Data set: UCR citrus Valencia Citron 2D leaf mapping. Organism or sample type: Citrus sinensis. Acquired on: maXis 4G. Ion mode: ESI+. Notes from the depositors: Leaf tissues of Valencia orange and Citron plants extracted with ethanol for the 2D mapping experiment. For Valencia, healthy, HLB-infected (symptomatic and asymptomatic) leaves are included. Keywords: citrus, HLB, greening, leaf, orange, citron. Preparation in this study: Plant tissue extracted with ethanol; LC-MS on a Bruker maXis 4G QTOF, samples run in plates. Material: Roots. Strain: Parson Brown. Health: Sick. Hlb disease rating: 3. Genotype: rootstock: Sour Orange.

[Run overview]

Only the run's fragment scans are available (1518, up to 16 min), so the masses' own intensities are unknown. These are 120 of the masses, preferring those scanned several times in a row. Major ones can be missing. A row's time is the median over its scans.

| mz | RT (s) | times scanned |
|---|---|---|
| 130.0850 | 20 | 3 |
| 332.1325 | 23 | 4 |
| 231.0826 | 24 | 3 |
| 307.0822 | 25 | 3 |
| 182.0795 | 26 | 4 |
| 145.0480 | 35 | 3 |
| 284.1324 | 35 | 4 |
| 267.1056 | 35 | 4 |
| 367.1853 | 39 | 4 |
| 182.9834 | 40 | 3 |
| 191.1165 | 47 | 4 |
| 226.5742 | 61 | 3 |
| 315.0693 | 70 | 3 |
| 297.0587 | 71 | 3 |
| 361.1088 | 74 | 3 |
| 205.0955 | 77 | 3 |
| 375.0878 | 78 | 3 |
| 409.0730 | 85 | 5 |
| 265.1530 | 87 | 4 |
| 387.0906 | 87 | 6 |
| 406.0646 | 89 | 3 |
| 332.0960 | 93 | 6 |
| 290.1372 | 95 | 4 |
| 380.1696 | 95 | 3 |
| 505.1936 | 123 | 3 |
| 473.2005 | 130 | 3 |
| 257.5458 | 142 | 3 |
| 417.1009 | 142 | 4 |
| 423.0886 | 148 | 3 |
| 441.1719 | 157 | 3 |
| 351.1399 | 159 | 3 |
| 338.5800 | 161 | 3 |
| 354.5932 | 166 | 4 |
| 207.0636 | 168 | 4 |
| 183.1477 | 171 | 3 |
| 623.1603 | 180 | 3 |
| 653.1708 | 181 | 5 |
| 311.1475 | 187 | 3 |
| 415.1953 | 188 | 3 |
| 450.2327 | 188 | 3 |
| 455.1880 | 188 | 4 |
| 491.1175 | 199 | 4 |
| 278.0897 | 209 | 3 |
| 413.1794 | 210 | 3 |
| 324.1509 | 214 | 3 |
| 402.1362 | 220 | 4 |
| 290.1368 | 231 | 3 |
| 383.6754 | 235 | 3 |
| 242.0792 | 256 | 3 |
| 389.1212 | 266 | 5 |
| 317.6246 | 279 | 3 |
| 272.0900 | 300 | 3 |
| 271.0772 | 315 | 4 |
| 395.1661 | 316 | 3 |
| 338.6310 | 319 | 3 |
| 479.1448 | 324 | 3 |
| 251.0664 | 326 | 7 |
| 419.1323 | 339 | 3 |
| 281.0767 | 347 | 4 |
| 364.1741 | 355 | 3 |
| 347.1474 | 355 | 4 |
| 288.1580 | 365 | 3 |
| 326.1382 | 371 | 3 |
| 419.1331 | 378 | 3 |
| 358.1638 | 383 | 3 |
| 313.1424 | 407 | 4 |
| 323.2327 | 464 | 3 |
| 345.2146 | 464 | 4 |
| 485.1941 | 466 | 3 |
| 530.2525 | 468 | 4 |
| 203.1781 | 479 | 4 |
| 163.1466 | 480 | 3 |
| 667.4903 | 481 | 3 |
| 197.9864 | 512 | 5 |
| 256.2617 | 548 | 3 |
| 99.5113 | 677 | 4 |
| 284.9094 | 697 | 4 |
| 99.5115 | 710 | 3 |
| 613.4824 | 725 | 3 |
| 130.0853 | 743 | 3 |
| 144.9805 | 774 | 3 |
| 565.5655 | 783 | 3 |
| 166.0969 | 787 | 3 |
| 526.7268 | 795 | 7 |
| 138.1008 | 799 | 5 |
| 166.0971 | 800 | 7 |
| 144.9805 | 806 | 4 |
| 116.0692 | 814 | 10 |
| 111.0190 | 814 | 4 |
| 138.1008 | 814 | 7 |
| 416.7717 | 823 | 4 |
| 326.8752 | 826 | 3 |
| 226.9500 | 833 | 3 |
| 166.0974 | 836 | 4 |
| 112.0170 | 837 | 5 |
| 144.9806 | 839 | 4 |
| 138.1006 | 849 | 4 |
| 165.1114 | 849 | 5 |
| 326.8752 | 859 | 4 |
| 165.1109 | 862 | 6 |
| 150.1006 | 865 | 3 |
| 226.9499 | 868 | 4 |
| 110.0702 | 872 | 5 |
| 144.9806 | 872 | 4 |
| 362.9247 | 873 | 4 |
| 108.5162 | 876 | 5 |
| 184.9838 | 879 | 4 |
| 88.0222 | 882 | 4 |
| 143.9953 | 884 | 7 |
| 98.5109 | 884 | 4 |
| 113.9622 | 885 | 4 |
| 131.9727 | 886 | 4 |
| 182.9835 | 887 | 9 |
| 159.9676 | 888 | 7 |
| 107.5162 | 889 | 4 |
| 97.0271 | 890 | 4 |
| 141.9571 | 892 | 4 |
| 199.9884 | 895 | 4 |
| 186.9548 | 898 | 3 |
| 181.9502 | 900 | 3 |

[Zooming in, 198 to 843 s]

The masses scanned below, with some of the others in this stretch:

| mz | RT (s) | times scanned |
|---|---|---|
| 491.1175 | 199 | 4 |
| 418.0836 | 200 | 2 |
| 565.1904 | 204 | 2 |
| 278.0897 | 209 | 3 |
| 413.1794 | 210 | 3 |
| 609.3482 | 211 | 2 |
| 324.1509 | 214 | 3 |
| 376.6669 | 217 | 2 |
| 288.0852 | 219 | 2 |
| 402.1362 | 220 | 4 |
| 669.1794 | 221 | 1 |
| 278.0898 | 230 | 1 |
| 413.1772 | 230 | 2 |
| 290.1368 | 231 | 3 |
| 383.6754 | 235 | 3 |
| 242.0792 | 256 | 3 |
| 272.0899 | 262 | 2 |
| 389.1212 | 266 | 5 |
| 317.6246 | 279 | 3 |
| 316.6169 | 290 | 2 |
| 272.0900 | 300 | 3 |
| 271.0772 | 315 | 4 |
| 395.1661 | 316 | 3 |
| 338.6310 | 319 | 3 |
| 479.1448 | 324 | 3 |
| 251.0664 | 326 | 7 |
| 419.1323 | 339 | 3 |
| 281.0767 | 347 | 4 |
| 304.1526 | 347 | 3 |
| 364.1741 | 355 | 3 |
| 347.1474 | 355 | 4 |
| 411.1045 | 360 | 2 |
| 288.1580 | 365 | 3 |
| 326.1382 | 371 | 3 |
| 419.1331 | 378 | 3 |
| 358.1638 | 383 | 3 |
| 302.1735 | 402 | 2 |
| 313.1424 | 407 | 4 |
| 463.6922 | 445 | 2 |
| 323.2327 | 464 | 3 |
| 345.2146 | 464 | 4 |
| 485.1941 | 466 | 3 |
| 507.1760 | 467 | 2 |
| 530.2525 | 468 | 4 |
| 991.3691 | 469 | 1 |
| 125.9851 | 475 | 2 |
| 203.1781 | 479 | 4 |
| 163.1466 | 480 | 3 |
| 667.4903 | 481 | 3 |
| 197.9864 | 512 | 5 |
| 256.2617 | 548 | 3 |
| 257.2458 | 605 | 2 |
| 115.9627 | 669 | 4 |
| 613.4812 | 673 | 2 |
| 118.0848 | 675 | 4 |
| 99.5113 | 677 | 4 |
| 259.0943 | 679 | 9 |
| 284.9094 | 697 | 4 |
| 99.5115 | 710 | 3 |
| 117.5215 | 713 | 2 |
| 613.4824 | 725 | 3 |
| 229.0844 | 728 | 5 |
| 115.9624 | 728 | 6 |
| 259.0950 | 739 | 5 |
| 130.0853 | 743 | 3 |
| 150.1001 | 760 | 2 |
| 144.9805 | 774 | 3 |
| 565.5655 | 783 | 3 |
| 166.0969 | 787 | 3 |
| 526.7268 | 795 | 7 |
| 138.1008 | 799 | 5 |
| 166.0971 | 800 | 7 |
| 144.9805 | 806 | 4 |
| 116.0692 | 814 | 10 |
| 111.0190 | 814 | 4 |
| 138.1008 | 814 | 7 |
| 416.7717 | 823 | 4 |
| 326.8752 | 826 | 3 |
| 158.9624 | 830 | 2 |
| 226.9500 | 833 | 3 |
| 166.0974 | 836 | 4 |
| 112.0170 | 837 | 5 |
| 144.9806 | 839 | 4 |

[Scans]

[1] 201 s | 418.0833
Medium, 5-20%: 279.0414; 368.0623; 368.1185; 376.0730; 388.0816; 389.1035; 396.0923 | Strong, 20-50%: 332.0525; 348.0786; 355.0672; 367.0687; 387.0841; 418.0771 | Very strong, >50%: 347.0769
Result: Mass differences fit C2H2O to 376.0730.

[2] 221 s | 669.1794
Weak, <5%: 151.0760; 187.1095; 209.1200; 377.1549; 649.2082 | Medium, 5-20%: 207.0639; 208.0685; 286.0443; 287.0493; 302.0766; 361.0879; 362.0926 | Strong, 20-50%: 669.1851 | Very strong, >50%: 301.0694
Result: Ion C33H33O15+, likely [M+H]+ of C33H32O15; structure open. Confidence 0.91.
Candidates for C33H32O15 [M+H]+, with the chance of each:
- 0.15 COc1cc(-c2cc(=O)c3c(O)cc(OC4OC(COC(=O)C=Cc5cc(OC)c(O)c(OC)c5)C(O)C(O)C4O)cc3o2)ccc1O (in silico)
- 0.05 COc1cc(C=CC(=O)OCC2OC(Oc3cc4oc(-c5ccc(O)cc5)cc(=O)c4c(O)c3OC)C(O)C(O)C2O)cc(OC)c1O
- 0.04 COc1cc(C=CC(=O)OCC2OC(Oc3cc(OC)c4c(=O)cc(-c5ccc(O)c(O)c5)oc4c3)C(O)C(O)C2O)cc(OC)c1O (in silico)
- 0.76 none of these
Annotated peaks:
- 669.1851 C33H33O15+ precursor
- 301.0694 C16H13O6+
- 207.0639 C11H11O4+
- 187.1095 C13H15O+
- 151.0760 C9H11O2+

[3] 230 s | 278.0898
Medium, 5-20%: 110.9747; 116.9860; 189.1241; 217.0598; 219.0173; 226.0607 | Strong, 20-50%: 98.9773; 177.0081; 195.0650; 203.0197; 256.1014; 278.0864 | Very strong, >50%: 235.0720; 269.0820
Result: Mass differences fit C3H9N to 219.0173.

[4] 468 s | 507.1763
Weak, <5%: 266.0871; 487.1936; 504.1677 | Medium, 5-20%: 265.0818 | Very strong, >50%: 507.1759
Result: Best ion formula, uncertain: C30H28NaO6+. This scan alone may not settle the call. Confidence 0.84.
Annotated peaks:
- 507.1759 C30H28NaO6+ precursor
- 265.0818 C15H14NaO3+

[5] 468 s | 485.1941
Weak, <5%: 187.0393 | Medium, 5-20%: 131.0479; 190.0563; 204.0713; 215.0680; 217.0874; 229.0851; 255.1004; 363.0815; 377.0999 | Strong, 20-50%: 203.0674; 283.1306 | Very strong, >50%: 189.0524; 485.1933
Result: Ion C30H29O6+, likely [M+H]+ of C30H28O6; structure open. Confidence 0.88. Class: Coumarins and derivatives.
Annotated peaks:
- 485.1933 C30H29O6+ precursor
- 377.0999 C22H17O6+
- 283.1306 C18H19O3+
- 255.1004 C16H15O3+
- 229.0851 C14H13O3+
- 217.0874 C13H13O3+
- 215.0680 C13H11O3+
- 189.0524 C11H9O3+
- 187.0393 C11H7O3+
- 131.0479 C9H7O+

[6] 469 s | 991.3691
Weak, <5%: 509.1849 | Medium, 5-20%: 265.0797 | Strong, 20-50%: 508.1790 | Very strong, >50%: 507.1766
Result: Comes out with scan 5, and the two masses fit one molecule, C30H28O6, as [M+H]+ there and [2M+Na]+ here. So this ion is probably C60H56NaO12+.

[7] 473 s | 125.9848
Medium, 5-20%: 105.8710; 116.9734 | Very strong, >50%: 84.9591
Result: Likely calcium adduct ion: CaC3H4NO2+. This scan alone may not settle the call. Confidence 0.88.

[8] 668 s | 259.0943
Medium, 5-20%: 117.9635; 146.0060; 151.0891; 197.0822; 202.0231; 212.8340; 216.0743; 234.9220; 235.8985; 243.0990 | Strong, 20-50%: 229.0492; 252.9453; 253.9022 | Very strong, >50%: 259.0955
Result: Composition C15H15O4+; not identified further. This scan alone may not settle the call. Some main peaks are unassigned, so the spectrum may be mixed.

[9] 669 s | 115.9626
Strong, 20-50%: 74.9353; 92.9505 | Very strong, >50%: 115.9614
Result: Reads as inorganic or metal-containing ion. This scan alone may not settle the call. Confidence 0.74.

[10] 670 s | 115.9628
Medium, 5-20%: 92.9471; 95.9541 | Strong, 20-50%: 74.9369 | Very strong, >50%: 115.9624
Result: Reads as inorganic or metal-containing ion. This scan alone may not settle the call. Confidence 0.78.

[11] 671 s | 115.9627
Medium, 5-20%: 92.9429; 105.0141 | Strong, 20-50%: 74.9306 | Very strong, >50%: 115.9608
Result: Reads as inorganic or metal-containing ion. This scan alone may not settle the call. Confidence 0.78.

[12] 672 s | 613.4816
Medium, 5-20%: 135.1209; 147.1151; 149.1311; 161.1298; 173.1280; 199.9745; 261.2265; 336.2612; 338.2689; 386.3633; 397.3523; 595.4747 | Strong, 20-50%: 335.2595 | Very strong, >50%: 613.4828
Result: Composition C39H65O5+; not identified further. This scan alone may not settle the call.

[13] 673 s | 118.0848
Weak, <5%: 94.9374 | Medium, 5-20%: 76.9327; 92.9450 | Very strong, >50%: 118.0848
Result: Best ion formula, uncertain: C5H12NO2+.

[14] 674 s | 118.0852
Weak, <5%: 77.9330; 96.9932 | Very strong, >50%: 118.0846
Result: Best ion formula, uncertain: C5H12NO2+. This scan alone may not settle the call.

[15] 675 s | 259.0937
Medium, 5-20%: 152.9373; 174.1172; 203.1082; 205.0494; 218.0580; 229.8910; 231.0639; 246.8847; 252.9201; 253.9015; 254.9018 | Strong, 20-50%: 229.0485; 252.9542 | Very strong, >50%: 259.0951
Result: Composition C15H15O4+; not identified further. This scan alone may not settle the call.

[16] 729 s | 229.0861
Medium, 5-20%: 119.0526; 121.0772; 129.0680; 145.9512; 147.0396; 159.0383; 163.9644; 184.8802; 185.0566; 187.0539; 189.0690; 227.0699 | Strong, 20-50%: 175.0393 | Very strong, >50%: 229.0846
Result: Composition C14H13O3+; not identified further. This scan alone may not settle the call.

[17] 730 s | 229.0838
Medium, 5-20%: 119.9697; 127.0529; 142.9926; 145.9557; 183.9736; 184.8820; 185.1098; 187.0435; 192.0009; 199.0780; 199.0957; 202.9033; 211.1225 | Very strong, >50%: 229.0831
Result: Best ion formula, uncertain: C14H13O3+. This scan alone may not settle the call.

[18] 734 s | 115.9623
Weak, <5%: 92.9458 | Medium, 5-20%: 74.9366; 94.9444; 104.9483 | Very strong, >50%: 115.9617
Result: Reads as inorganic or metal-containing ion. Confidence 0.80.

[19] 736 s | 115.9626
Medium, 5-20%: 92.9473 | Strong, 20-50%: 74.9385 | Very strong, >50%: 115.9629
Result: Reads as inorganic or metal-containing ion. This scan alone may not settle the call. Confidence 0.78.

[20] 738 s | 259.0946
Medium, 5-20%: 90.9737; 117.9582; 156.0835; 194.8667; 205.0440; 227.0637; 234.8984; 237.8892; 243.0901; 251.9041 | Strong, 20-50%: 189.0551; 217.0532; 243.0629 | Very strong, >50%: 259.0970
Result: Composition C15H15O4+; not identified further. This scan alone may not settle the call.

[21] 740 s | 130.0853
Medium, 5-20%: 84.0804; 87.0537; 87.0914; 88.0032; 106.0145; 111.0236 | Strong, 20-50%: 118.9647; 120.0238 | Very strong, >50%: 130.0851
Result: Composition C6H12NO2+; not identified further. This scan alone may not settle the call.

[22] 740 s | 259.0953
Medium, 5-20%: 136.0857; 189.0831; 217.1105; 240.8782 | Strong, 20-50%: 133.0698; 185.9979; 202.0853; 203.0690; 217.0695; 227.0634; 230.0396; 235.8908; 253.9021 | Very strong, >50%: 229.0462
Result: Composition C15H15O4+; not identified further. This scan alone may not settle the call. Some main peaks are unassigned, so the spectrum may be mixed.

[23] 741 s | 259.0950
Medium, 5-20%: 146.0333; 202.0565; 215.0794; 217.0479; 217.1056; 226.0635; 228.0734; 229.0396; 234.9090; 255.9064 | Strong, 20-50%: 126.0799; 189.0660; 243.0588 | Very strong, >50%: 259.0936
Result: Best ion formula, uncertain: C15H15O4+. Some main peaks are unassigned, so the spectrum may be mixed.

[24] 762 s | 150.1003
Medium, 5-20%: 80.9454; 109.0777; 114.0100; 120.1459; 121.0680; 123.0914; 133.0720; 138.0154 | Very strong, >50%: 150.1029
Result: Best ion formula, uncertain: C8H12N3+. This scan alone may not settle the call.

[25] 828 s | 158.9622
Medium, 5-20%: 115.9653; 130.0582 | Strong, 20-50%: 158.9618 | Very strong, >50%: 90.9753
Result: Reads as salt cluster ion. This scan alone may not settle the call. Confidence 0.95.

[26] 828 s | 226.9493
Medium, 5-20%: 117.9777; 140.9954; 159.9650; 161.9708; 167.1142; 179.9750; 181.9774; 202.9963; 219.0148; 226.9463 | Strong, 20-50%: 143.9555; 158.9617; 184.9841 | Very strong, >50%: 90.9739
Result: Reads as salt cluster ion. This scan alone may not settle the call. Confidence 0.77.

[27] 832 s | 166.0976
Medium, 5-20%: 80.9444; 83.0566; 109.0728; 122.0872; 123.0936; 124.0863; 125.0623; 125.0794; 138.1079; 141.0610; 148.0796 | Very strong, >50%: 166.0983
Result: Best ion formula, uncertain: C8H12N3O+. This scan alone may not settle the call.

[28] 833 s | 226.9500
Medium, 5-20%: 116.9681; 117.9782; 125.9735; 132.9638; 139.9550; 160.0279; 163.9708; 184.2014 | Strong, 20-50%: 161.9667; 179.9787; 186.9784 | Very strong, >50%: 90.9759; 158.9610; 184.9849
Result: Reads as salt cluster ion. Confidence 0.80.

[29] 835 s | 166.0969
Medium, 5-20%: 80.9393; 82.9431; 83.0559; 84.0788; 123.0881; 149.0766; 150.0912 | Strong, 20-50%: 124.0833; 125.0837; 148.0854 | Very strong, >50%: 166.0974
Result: Composition C8H12N3O+; not identified further. This scan alone may not settle the call.

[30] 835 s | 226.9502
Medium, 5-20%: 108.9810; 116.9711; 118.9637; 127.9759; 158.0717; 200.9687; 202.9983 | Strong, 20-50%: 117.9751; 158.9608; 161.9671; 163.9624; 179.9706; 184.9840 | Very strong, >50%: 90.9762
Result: Reads as salt cluster ion. This scan alone may not settle the call. Confidence 0.78.

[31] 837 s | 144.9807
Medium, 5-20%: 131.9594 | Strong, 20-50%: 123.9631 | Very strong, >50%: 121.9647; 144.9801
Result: Reads as inorganic or metal-containing ion. Confidence 0.80.

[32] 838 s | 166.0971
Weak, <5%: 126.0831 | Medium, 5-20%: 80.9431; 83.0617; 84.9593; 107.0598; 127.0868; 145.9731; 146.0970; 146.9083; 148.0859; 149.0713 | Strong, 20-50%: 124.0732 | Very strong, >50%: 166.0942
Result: Mass differences fit NH3 to 149.0713, H2O to 148.0859. Low-mass fragments fit 83.0617 C4H7N2+.

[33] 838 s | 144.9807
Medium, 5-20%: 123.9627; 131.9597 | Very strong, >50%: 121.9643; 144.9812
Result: Reads as inorganic or metal-containing ion. Confidence 0.80.

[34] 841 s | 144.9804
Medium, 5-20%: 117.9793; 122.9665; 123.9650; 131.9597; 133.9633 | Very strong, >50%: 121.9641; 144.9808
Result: Reads as inorganic or metal-containing ion. Confidence 0.80.

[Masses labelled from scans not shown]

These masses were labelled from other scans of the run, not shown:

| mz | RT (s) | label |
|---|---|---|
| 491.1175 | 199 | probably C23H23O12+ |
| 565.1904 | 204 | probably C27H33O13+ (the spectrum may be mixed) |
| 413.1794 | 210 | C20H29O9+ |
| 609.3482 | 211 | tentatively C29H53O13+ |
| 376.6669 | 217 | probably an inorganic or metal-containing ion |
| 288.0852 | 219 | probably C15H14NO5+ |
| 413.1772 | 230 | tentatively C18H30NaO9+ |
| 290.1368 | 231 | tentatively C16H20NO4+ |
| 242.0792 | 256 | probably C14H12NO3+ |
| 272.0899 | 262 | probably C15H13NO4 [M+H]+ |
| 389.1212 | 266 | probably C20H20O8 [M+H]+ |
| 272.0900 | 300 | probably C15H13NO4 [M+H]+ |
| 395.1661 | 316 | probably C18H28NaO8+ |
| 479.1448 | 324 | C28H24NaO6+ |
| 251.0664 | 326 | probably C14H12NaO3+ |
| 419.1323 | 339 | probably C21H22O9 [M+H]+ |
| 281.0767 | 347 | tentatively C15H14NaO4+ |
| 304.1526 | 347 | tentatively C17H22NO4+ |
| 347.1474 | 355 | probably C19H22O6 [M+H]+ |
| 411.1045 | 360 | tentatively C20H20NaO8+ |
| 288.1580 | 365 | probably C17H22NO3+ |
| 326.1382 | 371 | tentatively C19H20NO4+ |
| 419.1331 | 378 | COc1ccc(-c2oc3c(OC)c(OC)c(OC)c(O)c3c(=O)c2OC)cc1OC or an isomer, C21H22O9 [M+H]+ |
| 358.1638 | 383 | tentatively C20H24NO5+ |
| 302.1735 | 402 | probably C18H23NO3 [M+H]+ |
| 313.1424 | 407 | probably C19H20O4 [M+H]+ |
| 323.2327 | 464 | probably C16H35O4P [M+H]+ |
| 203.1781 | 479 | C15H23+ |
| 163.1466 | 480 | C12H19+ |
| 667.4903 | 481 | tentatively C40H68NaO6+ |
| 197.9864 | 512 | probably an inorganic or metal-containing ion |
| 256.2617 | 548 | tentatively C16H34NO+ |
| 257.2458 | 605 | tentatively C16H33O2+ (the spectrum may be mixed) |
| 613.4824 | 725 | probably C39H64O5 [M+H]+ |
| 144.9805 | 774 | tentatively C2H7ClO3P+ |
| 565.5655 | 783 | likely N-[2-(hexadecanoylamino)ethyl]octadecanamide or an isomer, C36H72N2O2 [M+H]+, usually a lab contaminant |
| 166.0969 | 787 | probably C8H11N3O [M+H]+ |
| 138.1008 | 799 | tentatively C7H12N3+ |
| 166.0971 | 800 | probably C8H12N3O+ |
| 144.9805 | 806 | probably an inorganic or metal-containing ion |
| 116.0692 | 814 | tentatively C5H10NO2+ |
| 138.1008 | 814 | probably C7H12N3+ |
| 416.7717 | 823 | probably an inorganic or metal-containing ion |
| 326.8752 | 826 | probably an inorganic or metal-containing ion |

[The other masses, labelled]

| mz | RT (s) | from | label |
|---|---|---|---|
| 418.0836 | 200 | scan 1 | unassigned |
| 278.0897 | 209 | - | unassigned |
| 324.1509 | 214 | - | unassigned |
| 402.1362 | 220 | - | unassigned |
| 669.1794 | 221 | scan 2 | probably C33H32O15 [M+H]+ |
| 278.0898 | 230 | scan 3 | unassigned |
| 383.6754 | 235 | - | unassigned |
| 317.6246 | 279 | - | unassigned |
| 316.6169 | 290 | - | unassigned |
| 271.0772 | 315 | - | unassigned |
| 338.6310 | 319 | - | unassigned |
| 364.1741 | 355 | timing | probably [M+NH4]+ of the molecule that gives 347.1474 (C19H22O6) |
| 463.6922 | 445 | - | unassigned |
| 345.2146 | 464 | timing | probably [M+Na]+ of the molecule that gives 323.2327 (C16H35O4P) |
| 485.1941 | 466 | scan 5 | probably C30H28O6 [M+H]+ |
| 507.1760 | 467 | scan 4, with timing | probably [M+Na]+ of the molecule that gives 485.1941 (C30H28O6) |
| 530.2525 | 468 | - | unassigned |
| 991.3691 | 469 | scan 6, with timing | probably [2M+Na]+ of the molecule that gives 485.1941 (C30H28O6) |
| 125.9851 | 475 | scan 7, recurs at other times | probably a calcium adduct ion (perhaps background, or a peak's tail) |
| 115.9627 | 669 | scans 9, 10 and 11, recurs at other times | probably an inorganic or metal-containing ion (perhaps background, or a peak's tail) |
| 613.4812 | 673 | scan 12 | probably C39H65O5+ |
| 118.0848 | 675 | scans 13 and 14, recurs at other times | tentatively C5H12NO2+ (perhaps background, or a peak's tail) |
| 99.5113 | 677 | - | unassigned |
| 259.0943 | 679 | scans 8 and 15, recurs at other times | probably C15H15O4+ (the spectrum may be mixed) (perhaps background, or a peak's tail) |
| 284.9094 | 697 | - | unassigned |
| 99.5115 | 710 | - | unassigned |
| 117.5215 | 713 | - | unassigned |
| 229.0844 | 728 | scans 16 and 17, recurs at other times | probably C14H13O3+ (perhaps background, or a peak's tail) |
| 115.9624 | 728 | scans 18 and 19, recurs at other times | probably an inorganic or metal-containing ion (perhaps background, or a peak's tail) |
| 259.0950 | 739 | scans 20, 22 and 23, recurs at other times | probably C15H15O4+ (perhaps background, or a peak's tail) |
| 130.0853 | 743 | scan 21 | probably C6H12NO2+ |
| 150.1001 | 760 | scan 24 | tentatively C8H12N3+ |
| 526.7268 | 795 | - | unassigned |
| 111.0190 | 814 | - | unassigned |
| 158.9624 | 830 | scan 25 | probably a salt cluster ion |
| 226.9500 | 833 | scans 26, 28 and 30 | probably a salt cluster ion |
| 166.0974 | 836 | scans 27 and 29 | tentatively C8H12N3O+ |
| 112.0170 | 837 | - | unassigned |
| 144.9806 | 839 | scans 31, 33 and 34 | probably an inorganic or metal-containing ion |

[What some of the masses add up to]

- At 355 s, 2 masses probably come from one molecule, C19H22O6: 347.1474 [M+H]+ and 364.1741 [M+NH4]+.
- At 464 s, 2 masses probably come from one molecule, C16H35O4P: 323.2327 [M+H]+ and 345.2146 [M+Na]+.
- At 466 s, 3 masses probably come from one molecule, C30H28O6: 485.1941 [M+H]+, 507.1760 [M+Na]+ and 991.3691 [2M+Na]+.